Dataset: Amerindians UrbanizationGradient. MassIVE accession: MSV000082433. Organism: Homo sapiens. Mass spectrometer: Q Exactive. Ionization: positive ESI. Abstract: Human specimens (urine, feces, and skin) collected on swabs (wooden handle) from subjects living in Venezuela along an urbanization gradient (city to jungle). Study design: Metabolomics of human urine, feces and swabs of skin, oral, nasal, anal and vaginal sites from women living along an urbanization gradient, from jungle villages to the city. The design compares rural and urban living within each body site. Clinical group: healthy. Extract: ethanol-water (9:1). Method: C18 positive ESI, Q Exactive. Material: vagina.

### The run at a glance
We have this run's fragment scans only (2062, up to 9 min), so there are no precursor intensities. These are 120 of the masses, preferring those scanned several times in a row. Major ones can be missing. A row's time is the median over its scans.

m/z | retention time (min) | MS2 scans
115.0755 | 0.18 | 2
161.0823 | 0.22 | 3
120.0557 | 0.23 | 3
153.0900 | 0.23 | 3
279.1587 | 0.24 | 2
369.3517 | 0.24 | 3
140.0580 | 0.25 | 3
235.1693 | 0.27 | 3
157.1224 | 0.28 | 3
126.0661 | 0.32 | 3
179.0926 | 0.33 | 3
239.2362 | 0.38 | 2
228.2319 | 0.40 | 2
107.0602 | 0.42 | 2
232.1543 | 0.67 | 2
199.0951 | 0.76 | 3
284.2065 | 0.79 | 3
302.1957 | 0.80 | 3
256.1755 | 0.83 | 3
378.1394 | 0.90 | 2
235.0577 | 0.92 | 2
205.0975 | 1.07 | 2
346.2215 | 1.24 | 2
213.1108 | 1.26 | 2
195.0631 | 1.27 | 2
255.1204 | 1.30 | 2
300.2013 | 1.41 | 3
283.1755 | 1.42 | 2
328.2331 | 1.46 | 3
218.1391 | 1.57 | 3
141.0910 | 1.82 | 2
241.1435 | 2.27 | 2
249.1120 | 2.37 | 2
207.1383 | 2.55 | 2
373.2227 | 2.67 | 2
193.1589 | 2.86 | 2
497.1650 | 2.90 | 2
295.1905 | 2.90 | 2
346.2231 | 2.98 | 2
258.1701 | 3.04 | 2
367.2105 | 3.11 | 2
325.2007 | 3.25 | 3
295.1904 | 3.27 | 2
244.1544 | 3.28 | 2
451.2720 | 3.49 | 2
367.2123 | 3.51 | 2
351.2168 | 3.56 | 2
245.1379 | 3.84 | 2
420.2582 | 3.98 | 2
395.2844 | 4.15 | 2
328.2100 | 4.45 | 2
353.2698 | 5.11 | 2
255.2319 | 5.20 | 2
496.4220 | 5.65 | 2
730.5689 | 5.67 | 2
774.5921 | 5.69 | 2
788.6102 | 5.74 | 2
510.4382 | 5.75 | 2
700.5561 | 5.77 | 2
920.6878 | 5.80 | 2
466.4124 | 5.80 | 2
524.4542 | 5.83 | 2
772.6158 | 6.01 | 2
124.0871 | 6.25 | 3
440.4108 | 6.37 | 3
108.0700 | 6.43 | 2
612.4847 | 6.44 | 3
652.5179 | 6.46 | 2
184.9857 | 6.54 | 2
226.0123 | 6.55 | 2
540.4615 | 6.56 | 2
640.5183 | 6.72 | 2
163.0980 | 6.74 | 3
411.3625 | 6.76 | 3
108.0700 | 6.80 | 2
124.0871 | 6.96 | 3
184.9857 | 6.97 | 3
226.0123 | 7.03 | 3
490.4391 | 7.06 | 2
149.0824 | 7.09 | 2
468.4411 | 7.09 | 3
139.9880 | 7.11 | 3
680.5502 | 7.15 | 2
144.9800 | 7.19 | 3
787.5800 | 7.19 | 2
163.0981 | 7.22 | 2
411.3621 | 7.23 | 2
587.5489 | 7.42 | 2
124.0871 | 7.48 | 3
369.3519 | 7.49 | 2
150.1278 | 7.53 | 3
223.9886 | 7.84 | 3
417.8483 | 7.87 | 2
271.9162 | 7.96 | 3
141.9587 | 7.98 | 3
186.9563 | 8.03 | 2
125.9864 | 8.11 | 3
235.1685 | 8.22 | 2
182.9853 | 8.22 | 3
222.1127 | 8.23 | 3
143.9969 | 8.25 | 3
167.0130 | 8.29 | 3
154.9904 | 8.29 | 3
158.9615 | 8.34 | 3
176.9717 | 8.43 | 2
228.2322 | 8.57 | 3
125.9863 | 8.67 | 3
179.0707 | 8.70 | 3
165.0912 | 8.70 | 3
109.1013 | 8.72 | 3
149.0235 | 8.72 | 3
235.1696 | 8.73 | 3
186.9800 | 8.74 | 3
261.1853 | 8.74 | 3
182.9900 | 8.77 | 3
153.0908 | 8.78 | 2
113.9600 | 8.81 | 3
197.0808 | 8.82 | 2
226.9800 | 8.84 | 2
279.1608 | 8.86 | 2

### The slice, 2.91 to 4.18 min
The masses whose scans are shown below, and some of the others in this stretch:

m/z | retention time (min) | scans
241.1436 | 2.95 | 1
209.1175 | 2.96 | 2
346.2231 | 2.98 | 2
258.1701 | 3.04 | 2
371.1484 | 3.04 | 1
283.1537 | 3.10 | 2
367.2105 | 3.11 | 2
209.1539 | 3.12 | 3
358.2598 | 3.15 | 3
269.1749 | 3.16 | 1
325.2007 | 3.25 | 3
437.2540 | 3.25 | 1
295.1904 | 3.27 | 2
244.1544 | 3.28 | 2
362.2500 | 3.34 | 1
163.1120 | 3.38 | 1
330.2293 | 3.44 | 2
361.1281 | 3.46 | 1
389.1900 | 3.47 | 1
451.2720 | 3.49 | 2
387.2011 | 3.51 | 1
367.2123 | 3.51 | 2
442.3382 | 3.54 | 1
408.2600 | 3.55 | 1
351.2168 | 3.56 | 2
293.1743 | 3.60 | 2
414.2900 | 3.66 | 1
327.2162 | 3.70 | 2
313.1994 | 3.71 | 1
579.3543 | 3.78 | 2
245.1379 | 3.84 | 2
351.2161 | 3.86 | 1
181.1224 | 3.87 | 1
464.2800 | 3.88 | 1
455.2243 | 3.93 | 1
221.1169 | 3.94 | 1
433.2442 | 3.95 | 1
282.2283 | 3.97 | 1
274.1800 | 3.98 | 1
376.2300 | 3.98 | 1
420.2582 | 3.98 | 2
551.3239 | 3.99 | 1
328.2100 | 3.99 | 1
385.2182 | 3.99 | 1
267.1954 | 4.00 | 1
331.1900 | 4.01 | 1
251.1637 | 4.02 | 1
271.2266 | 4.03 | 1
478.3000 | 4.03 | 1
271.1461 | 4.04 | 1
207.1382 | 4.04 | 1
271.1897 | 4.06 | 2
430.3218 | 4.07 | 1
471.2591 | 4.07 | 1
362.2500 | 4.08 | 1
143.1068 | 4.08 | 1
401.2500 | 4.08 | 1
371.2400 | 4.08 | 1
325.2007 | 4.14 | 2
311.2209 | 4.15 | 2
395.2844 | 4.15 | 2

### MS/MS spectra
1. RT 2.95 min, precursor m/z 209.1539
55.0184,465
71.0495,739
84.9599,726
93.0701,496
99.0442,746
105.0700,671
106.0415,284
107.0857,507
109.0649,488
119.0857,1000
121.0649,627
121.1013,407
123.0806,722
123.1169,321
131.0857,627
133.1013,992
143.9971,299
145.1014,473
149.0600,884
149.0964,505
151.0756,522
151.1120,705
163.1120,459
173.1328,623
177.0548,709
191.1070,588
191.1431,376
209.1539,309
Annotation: Ion C13H21O2+, likely [M+H]+ of C13H20O2; structure open. Confidence 0.81.
Possible structures for C13H20O2 [M+H]+ (probability): CC(=O)C=CC12OC1(C)CCCC2(C)C 4%; CC(=O)C=CC1C(C)=CC(O)CC1(C)C 4%; CC(=O)C=CC1C(C)=CCC(O)C1(C)C 3%; something else 89%
Annotated peaks: 209.1539 precursor; 191.1431 C13H19O+; 173.1328 C13H17+; 163.1120 C11H15O+; 151.1120 C10H15O+; 151.0756 C9H11O2+; 149.0964 C10H13O+; 145.1014 C11H13+; 133.1013 C10H13+; 131.0857 C10H11+; 123.1169 C9H15+; 123.0806 C8H11O+; 121.0649 C8H9O+; 119.0857 C9H11+; 109.0649 C7H9O+; 107.0857 C8H11+; 106.0415 C7H6O+•; 105.0700 C8H9+; 99.0442 C5H7O2+; 93.0701 C7H9+; 71.0495 C4H7O+; 55.0184 C3H3O+

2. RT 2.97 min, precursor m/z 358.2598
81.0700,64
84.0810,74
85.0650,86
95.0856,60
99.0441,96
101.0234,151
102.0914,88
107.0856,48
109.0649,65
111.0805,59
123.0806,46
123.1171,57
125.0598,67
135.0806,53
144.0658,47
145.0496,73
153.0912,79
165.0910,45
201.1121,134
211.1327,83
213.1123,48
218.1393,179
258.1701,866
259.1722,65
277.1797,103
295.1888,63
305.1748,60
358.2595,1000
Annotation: Best ion formula, uncertain: C19H36NO5+. This scan alone may not settle the call. Confidence 0.77.
Annotated peaks: 358.2595 precursor; 277.1797 C17H25O3+; 258.1701 C13H24NO4+; 218.1393 C10H20NO4+; 213.1123 C11H17O4+; 211.1327 C12H19O3+; 201.1121 C10H17O4+; 165.0910 C10H13O2+; 153.0912 C9H13O2+; 145.0496 C6H9O4+; 135.0806 C9H11O+; 125.0598 C7H9O2+; 123.1171 C9H15+; 123.0806 C8H11O+; 111.0805 C7H11O+; 109.0649 C7H9O+; 107.0856 C8H11+; 101.0234 C4H5O3+; 99.0441 C5H7O2+; 95.0856 C7H11+; 85.0650 C5H9O+; 81.0700 C6H9+

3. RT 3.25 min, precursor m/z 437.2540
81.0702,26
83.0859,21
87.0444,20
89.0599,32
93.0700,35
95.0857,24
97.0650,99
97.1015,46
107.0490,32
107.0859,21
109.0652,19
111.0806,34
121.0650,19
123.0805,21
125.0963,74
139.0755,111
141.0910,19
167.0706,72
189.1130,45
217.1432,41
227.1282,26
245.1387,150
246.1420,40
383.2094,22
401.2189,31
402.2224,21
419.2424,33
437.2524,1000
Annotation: Precursor ion composition C24H37O7+; no structure assigned.
Annotated peaks: 437.2524 precursor; 419.2424 C24H35O6+; 245.1387 C12H21O5+; 227.1282 C12H19O4+; 217.1432 C11H21O4+; 189.1130 C9H17O4+; 167.0706 C9H11O3+; 141.0910 C8H13O2+; 139.0755 C8H11O2+; 125.0963 C8H13O+; 123.0805 C8H11O+; 121.0650 C8H9O+; 111.0806 C7H11O+; 109.0652 C7H9O+; 107.0859 C8H11+; 107.0490 C7H7O+; 97.1015 C7H13+; 97.0650 C6H9O+; 95.0857 C7H11+; 93.0700 C7H9+; 87.0444 C4H7O2+; 83.0859 C6H11+; 81.0702 C6H9+

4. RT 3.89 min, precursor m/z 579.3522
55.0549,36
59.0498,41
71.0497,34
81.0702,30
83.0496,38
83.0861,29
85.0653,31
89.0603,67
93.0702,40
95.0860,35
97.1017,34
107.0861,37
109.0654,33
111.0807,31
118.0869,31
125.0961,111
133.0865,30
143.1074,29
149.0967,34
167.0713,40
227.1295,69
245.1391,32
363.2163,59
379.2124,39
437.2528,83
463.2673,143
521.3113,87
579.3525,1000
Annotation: Level 4: C32H51O9+.
Annotated peaks: 579.3525 precursor; 521.3113 C29H45O8+; 463.2673 C26H39O7+; 437.2528 C24H37O7+; 379.2124 C21H31O6+; 363.2163 C21H31O5+; 245.1391 C12H21O5+; 167.0713 C9H11O3+; 149.0967 C10H13O+; 143.1074 C8H15O2+; 125.0961 C8H13O+; 111.0807 C7H11O+; 109.0654 C7H9O+; 107.0861 C8H11+; 97.1017 C7H13+; 95.0860 C7H11+; 93.0702 C7H9+; 85.0653 C5H9O+; 83.0861 C6H11+; 83.0496 C5H7O+; 81.0702 C6H9+; 71.0497 C4H7O+; 59.0498 C3H7O+; 55.0549 C4H7+

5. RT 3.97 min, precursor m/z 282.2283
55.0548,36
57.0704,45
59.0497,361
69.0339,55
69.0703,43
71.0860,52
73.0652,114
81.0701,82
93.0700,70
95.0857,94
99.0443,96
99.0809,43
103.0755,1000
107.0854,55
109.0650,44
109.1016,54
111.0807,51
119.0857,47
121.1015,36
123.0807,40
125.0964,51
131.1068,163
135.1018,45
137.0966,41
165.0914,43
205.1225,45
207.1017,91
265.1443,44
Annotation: Low-mass fragments fit 81.0701 C6H9+, 73.0652 C4H9O+, 71.0860 C5H11+, 69.0339 C4H5O+, 59.0497 C3H7O+. No confident formula. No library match.

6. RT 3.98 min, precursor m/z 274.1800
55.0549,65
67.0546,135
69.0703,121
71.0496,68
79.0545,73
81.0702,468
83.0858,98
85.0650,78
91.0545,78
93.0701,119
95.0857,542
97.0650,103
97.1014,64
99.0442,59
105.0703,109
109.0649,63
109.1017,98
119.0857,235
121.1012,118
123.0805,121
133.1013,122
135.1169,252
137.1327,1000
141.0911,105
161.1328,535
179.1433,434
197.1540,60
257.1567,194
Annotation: Ion formula C17H24NO2+; adduct and structure open. Confidence 0.98.
Annotated peaks: 197.1540 C12H21O2+; 179.1433 C12H19O+; 161.1328 C12H17+; 141.0911 C8H13O2+; 137.1327 C10H17+; 135.1169 C10H15+; 133.1013 C10H13+; 123.0805 C8H11O+; 119.0857 C9H11+; 109.1017 C8H13+; 109.0649 C7H9O+; 105.0703 C8H9+; 99.0442 C5H7O2+; 97.1014 C7H13+; 97.0650 C6H9O+; 95.0857 C7H11+; 93.0701 C7H9+; 91.0545 C7H7+; 85.0650 C5H9O+; 83.0858 C6H11+; 81.0702 C6H9+; 79.0545 C6H7+; 71.0496 C4H7O+; 69.0703 C5H9+; 67.0546 C5H7+; 55.0549 C4H7+

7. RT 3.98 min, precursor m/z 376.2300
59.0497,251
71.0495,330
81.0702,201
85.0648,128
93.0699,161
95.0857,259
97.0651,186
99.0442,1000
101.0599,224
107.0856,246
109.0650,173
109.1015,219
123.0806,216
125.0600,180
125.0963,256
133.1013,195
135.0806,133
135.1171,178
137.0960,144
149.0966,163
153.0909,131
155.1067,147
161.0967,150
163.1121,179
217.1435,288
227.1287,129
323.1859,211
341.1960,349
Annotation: Low-mass fragments fit 163.1121 C11H15O+, 149.0966 C10H13O+, 135.1171 C10H15+, 133.1013 C10H13+, 125.0963 C8H13O+, 125.0600 C7H9O2+, 109.1015 C8H13+, 109.0650 C7H9O+, 107.0856 C8H11+, 97.0651 C6H9O+, 95.0857 C7H11+, 93.0699 C7H9+, 81.0702 C6H9+, 71.0495 C4H7O+, 59.0497 C3H7O+. No confident formula. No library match.

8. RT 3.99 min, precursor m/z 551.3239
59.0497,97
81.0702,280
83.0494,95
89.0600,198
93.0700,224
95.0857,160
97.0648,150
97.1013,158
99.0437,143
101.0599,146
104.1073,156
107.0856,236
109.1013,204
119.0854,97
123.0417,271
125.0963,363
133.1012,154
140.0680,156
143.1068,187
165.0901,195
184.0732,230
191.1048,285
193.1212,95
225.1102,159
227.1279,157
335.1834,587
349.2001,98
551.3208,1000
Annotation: Low-mass fragments fit 133.1012 C10H13+, 119.0854 C9H11+, 109.1013 C8H13+, 107.0856 C8H11+, 104.1073 C5H14NO+, 101.0599 C5H9O2+, 97.1013 C7H13+, 95.0857 C7H11+, 93.0700 C7H9+, 89.0600 C4H9O2+, 83.0494 C5H7O+, 81.0702 C6H9+, 59.0497 C3H7O+. Often a marker: 104.1073 (choline), 89.0600 (polyethylene glycol unit); isomers are possible. No confident formula. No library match.

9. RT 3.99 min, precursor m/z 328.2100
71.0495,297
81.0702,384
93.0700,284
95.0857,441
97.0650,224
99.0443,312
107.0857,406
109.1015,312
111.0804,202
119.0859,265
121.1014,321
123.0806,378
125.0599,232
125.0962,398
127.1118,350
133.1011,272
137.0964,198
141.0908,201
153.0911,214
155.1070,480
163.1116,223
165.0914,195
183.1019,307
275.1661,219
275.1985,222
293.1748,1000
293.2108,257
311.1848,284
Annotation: Losses from the precursor: NH3 to 311.1848. Low-mass fragments fit 133.1011 C10H13+, 119.0859 C9H11+, 109.1015 C8H13+, 107.0857 C8H11+, 99.0443 C5H7O2+, 97.0650 C6H9O+, 95.0857 C7H11+, 93.0700 C7H9+, 81.0702 C6H9+, 71.0495 C4H7O+. No confident formula. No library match.

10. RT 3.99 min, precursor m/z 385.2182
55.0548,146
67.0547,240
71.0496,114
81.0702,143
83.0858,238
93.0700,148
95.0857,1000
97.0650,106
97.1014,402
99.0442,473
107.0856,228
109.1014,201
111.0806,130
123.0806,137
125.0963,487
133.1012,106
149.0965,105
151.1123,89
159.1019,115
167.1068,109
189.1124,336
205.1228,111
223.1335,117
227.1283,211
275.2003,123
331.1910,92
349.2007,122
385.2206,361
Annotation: Low-mass fragments fit 159.1019 C8H15O3+, 151.1123 C10H15O+, 149.0965 C10H13O+, 133.1012 C10H13+, 109.1014 C8H13+, 107.0856 C8H11+, 99.0442 C5H7O2+, 97.1014 C7H13+, 97.0650 C6H9O+, 95.0857 C7H11+, 93.0700 C7H9+, 83.0858 C6H11+, 81.0702 C6H9+, 71.0496 C4H7O+, 67.0547 C5H7+, 55.0548 C4H7+. No confident formula. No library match.

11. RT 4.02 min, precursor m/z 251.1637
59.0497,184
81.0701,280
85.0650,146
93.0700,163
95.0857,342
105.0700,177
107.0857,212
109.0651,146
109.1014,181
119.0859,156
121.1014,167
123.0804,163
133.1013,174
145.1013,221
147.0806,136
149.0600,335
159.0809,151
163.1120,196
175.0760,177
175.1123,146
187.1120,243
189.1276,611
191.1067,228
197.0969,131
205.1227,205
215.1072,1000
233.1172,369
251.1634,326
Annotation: Ion C15H23O3+, likely [M+H]+ of C15H22O3; structure open. Confidence 0.77.
Annotated peaks: 251.1634 precursor; 205.1227 C13H17O2+; 191.1067 C12H15O2+; 189.1276 C13H17O+; 187.1120 C13H15O+; 175.1123 C12H15O+; 163.1120 C11H15O+; 149.0600 C9H9O2+; 147.0806 C10H11O+; 145.1013 C11H13+; 133.1013 C10H13+; 123.0804 C8H11O+; 119.0859 C9H11+; 109.1014 C8H13+; 109.0651 C7H9O+; 107.0857 C8H11+; 105.0700 C8H9+; 95.0857 C7H11+; 93.0700 C7H9+; 85.0650 C5H9O+; 81.0701 C6H9+; 59.0497 C3H7O+

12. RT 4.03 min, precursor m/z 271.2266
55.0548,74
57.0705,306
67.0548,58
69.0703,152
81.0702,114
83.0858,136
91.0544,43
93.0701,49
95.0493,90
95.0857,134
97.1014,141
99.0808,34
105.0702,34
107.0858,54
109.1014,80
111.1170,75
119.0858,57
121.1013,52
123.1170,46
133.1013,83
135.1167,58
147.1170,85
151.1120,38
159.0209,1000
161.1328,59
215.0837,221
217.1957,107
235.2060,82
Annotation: Ion formula C16H31O3+; adduct and structure open. Some main peaks are unassigned, so the spectrum may be mixed.

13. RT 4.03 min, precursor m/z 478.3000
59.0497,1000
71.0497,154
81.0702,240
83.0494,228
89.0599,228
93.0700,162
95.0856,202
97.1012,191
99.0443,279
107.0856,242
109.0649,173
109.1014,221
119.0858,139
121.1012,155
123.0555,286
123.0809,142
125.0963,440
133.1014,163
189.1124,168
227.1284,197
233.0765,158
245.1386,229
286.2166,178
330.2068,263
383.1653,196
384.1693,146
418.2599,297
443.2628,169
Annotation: Best ion formula, uncertain: C23H44NO9+. This scan alone may not settle the call. Confidence 0.76.
Annotated peaks: 443.2628 C23H39O8+; 330.2068 C20H28NO3+; 245.1386 C12H21O5+; 227.1284 C12H19O4+; 189.1124 C9H17O4+; 133.1014 C10H13+; 125.0963 C8H13O+; 123.0809 C8H11O+; 119.0858 C9H11+; 109.1014 C8H13+; 109.0649 C7H9O+; 107.0856 C8H11+; 99.0443 C5H7O2+; 97.1012 C7H13+; 95.0856 C7H11+; 93.0700 C7H9+; 89.0599 C4H9O2+; 83.0494 C5H7O+; 81.0702 C6H9+; 71.0497 C4H7O+; 59.0497 C3H7O+

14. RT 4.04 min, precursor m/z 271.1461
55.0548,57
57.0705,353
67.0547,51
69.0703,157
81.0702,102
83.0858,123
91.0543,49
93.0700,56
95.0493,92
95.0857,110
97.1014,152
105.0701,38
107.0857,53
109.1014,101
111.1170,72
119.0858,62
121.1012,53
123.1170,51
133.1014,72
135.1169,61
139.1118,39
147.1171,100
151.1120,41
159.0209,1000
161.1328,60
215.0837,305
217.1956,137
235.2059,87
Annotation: Best ion formula, uncertain: C14H24O3P+. The call may need more than this one scan. Confidence 0.55.
Possible structures for C14H23O3P [M+H]+ (probability): (2,4-ditert-butylphenyl) dihydrogen phosphite, CC(C)(C)c1ccc(OP(O)O)c(C(C)(C)C)c1 16%; something else 84%
Annotated peaks: 215.0837 C10H16O3P+; 161.1328 C12H17+; 159.0209 C6H8O3P+; 147.1171 C11H15+; 135.1169 C10H15+; 133.1014 C10H13+; 123.1170 C9H15+; 119.0858 C9H11+; 111.1170 C8H15+; 109.1014 C8H13+; 107.0857 C8H11+; 97.1014 C7H13+; 95.0857 C7H11+; 93.0700 C7H9+; 91.0543 C7H7+; 83.0858 C6H11+; 81.0702 C6H9+; 69.0703 C5H9+; 67.0547 C5H7+; 57.0705 C4H9+; 55.0548 C4H7+

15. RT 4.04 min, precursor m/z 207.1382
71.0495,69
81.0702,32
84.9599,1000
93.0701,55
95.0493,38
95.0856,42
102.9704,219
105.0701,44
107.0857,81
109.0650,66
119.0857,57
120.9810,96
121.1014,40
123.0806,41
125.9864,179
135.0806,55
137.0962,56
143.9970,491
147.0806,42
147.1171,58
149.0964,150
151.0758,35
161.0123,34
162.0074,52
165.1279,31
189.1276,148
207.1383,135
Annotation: Ion C13H19O2+, likely [M+H]+ of C13H18O2; structure open. Some main peaks are unassigned, so the spectrum may be mixed.

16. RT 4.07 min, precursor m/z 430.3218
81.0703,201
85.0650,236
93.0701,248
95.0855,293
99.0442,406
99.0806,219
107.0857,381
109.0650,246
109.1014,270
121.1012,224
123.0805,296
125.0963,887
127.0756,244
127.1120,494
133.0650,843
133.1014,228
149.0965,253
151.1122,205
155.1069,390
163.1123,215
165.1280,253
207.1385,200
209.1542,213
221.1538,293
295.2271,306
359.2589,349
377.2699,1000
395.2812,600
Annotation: Low-mass fragments fit 165.1280 C11H17O+, 163.1123 C11H15O+, 151.1122 C10H15O+, 149.0965 C10H13O+, 133.1014 C10H13+, 109.1014 C8H13+, 107.0857 C8H11+, 99.0806 C6H11O+, 95.0855 C7H11+, 93.0701 C7H9+, 85.0650 C5H9O+, 81.0703 C6H9+. No confident formula. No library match.

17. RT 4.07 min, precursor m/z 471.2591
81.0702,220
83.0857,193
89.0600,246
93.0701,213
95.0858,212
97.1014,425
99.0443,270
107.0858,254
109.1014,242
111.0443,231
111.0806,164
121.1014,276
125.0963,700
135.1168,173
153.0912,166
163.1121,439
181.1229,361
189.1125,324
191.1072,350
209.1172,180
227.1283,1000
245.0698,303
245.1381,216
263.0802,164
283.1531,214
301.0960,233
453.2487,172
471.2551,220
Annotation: Best ion formula, uncertain: C24H39O9+. Confidence 0.88.
Annotated peaks: 471.2551 precursor; 453.2487 C24H37O8+; 283.1531 C15H23O5+; 245.1381 C12H21O5+; 227.1283 C12H19O4+; 209.1172 C12H17O3+; 191.1072 C12H15O2+; 189.1125 C9H17O4+; 181.1229 C11H17O2+; 163.1121 C11H15O+; 153.0912 C9H13O2+; 135.1168 C10H15+; 125.0963 C8H13O+; 111.0806 C7H11O+; 111.0443 C6H7O2+; 109.1014 C8H13+; 107.0858 C8H11+; 99.0443 C5H7O2+; 97.1014 C7H13+; 95.0858 C7H11+; 93.0701 C7H9+; 89.0600 C4H9O2+; 83.0857 C6H11+; 81.0702 C6H9+

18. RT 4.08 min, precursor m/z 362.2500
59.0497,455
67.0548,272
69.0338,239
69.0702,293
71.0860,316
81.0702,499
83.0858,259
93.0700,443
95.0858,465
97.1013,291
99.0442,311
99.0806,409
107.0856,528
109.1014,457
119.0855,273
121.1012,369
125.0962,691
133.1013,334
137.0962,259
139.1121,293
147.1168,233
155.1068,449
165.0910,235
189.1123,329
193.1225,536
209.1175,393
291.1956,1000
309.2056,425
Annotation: Low-mass fragments fit 147.1168 C11H15+, 139.1121 C9H15O+, 133.1013 C10H13+, 119.0855 C9H11+, 109.1014 C8H13+, 107.0856 C8H11+, 97.1013 C7H13+, 95.0858 C7H11+, 93.0700 C7H9+, 83.0858 C6H11+, 81.0702 C6H9+, 71.0860 C5H11+, 69.0702 C5H9+, 69.0338 C4H5O+, 67.0548 C5H7+, 59.0497 C3H7O+. No confident formula. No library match.

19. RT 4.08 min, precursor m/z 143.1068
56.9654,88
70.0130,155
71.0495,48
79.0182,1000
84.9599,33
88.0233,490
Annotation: Ion C8H15O2+, likely [M+H]+ of C8H14O2; structure open. Some main peaks are unassigned, so the spectrum may be mixed.

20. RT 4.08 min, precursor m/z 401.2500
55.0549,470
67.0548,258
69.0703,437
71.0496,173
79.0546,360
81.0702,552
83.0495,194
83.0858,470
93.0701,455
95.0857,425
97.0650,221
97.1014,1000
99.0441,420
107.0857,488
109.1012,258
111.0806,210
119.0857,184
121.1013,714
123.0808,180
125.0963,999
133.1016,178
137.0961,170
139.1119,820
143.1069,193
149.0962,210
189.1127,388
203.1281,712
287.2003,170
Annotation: Low-mass fragments fit 133.1016 C10H13+, 123.0808 C8H11O+, 119.0857 C9H11+, 109.1012 C8H13+, 107.0857 C8H11+, 97.1014 C7H13+, 95.0857 C7H11+, 93.0701 C7H9+, 83.0858 C6H11+, 83.0495 C5H7O+, 81.0702 C6H9+, 79.0546 C6H7+, 71.0496 C4H7O+, 69.0703 C5H9+, 67.0548 C5H7+, 55.0549 C4H7+. No confident formula. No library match.

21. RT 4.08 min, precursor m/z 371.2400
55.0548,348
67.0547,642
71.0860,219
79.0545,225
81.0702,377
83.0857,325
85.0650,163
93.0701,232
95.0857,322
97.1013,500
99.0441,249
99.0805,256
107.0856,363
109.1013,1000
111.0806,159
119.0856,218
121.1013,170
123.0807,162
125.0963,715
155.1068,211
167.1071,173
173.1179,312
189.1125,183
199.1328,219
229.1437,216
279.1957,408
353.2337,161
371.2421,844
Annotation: Ion C18H36NaO6+, likely [M+Na]+ of C18H36O6; structure open. Another ion of the same compound would help confirm this. Confidence 0.78.
Annotated peaks: 371.2421 precursor; 279.1957 C17H27O3+; 229.1437 C12H21O4+; 199.1328 C11H19O3+; 189.1125 C9H17O4+; 173.1179 C9H17O3+; 167.1071 C10H15O2+; 155.1068 C9H15O2+; 125.0963 C8H13O+; 123.0807 C8H11O+; 119.0856 C9H11+; 111.0806 C7H11O+; 109.1013 C8H13+; 107.0856 C8H11+; 99.0805 C6H11O+; 99.0441 C5H7O2+; 97.1013 C7H13+; 95.0857 C7H11+; 93.0701 C7H9+; 85.0650 C5H9O+; 83.0857 C6H11+; 81.0702 C6H9+; 79.0545 C6H7+; 71.0860 C5H11+; 67.0547 C5H7+; 55.0548 C4H7+

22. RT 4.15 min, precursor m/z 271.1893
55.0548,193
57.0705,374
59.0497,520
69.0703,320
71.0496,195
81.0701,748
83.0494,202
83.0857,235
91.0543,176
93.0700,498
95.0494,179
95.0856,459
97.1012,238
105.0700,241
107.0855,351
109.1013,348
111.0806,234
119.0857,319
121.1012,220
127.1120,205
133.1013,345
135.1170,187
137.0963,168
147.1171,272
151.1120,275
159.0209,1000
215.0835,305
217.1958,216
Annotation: Ion C15H27O4+, likely [M+H]+ of C15H26O4; structure open. Confidence 0.88.
Annotated peaks: 151.1120 C10H15O+; 147.1171 C11H15+; 137.0963 C9H13O+; 135.1170 C10H15+; 133.1013 C10H13+; 127.1120 C8H15O+; 119.0857 C9H11+; 111.0806 C7H11O+; 109.1013 C8H13+; 107.0855 C8H11+; 105.0700 C8H9+; 97.1012 C7H13+; 95.0856 C7H11+; 95.0494 C6H7O+; 93.0700 C7H9+; 91.0543 C7H7+; 83.0857 C6H11+; 83.0494 C5H7O+; 81.0701 C6H9+; 71.0496 C4H7O+; 69.0703 C5H9+; 59.0497 C3H7O+; 57.0705 C4H9+; 55.0548 C4H7+

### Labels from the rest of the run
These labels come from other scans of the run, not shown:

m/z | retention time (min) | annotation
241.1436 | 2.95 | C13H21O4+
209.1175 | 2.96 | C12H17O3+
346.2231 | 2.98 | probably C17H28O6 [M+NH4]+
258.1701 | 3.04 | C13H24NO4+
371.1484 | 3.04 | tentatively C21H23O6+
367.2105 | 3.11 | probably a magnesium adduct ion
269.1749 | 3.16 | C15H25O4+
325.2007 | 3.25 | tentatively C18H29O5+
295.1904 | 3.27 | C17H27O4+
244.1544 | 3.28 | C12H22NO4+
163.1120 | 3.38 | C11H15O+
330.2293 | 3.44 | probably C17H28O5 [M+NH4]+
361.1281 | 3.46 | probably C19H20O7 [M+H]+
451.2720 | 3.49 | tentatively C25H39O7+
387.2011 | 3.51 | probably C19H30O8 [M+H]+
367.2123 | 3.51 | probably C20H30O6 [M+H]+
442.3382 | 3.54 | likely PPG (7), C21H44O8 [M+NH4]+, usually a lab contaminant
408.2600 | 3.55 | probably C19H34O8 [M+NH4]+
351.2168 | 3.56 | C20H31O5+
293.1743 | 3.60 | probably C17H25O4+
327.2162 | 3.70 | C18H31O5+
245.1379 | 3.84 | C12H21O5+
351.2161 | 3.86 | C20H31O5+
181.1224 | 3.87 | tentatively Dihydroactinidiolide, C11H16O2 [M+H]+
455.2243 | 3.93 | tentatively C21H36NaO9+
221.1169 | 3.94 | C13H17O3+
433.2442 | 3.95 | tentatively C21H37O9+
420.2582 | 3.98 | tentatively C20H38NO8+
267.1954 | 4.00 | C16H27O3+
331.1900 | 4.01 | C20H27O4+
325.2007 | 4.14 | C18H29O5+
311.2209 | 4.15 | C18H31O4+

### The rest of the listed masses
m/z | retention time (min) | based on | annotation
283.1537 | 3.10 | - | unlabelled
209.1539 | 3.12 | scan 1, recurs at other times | probably C13H20O2 [M+H]+ (perhaps background, or a peak's tail)
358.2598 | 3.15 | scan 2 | tentatively C19H36NO5+
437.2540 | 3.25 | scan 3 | C24H37O7+
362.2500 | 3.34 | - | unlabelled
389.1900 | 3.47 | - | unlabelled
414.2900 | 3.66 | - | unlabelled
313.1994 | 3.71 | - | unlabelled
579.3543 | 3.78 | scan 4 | C32H51O9+
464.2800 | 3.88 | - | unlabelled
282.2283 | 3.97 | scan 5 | unlabelled
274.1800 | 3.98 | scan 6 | C17H24NO2+
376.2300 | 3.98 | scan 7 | unlabelled
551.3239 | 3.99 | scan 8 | unlabelled
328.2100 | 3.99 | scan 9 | unlabelled
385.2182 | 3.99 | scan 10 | unlabelled
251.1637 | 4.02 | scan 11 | probably C15H22O3 [M+H]+
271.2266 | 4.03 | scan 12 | probably C16H31O3+ (the spectrum may be mixed)
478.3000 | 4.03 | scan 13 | tentatively C23H44NO9+
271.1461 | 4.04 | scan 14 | tentatively C14H24O3P+
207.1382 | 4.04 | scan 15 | probably C13H18O2 [M+H]+ (the spectrum may be mixed)
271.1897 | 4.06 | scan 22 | probably C15H26O4 [M+H]+
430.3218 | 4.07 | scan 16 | unlabelled
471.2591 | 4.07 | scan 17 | tentatively C24H39O9+
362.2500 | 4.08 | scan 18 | unlabelled
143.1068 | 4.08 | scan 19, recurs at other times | probably C8H14O2 [M+H]+ (the spectrum may be mixed) (perhaps background, or a peak's tail)
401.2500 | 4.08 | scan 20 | unlabelled
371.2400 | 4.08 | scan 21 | probably C18H36O6 [M+Na]+
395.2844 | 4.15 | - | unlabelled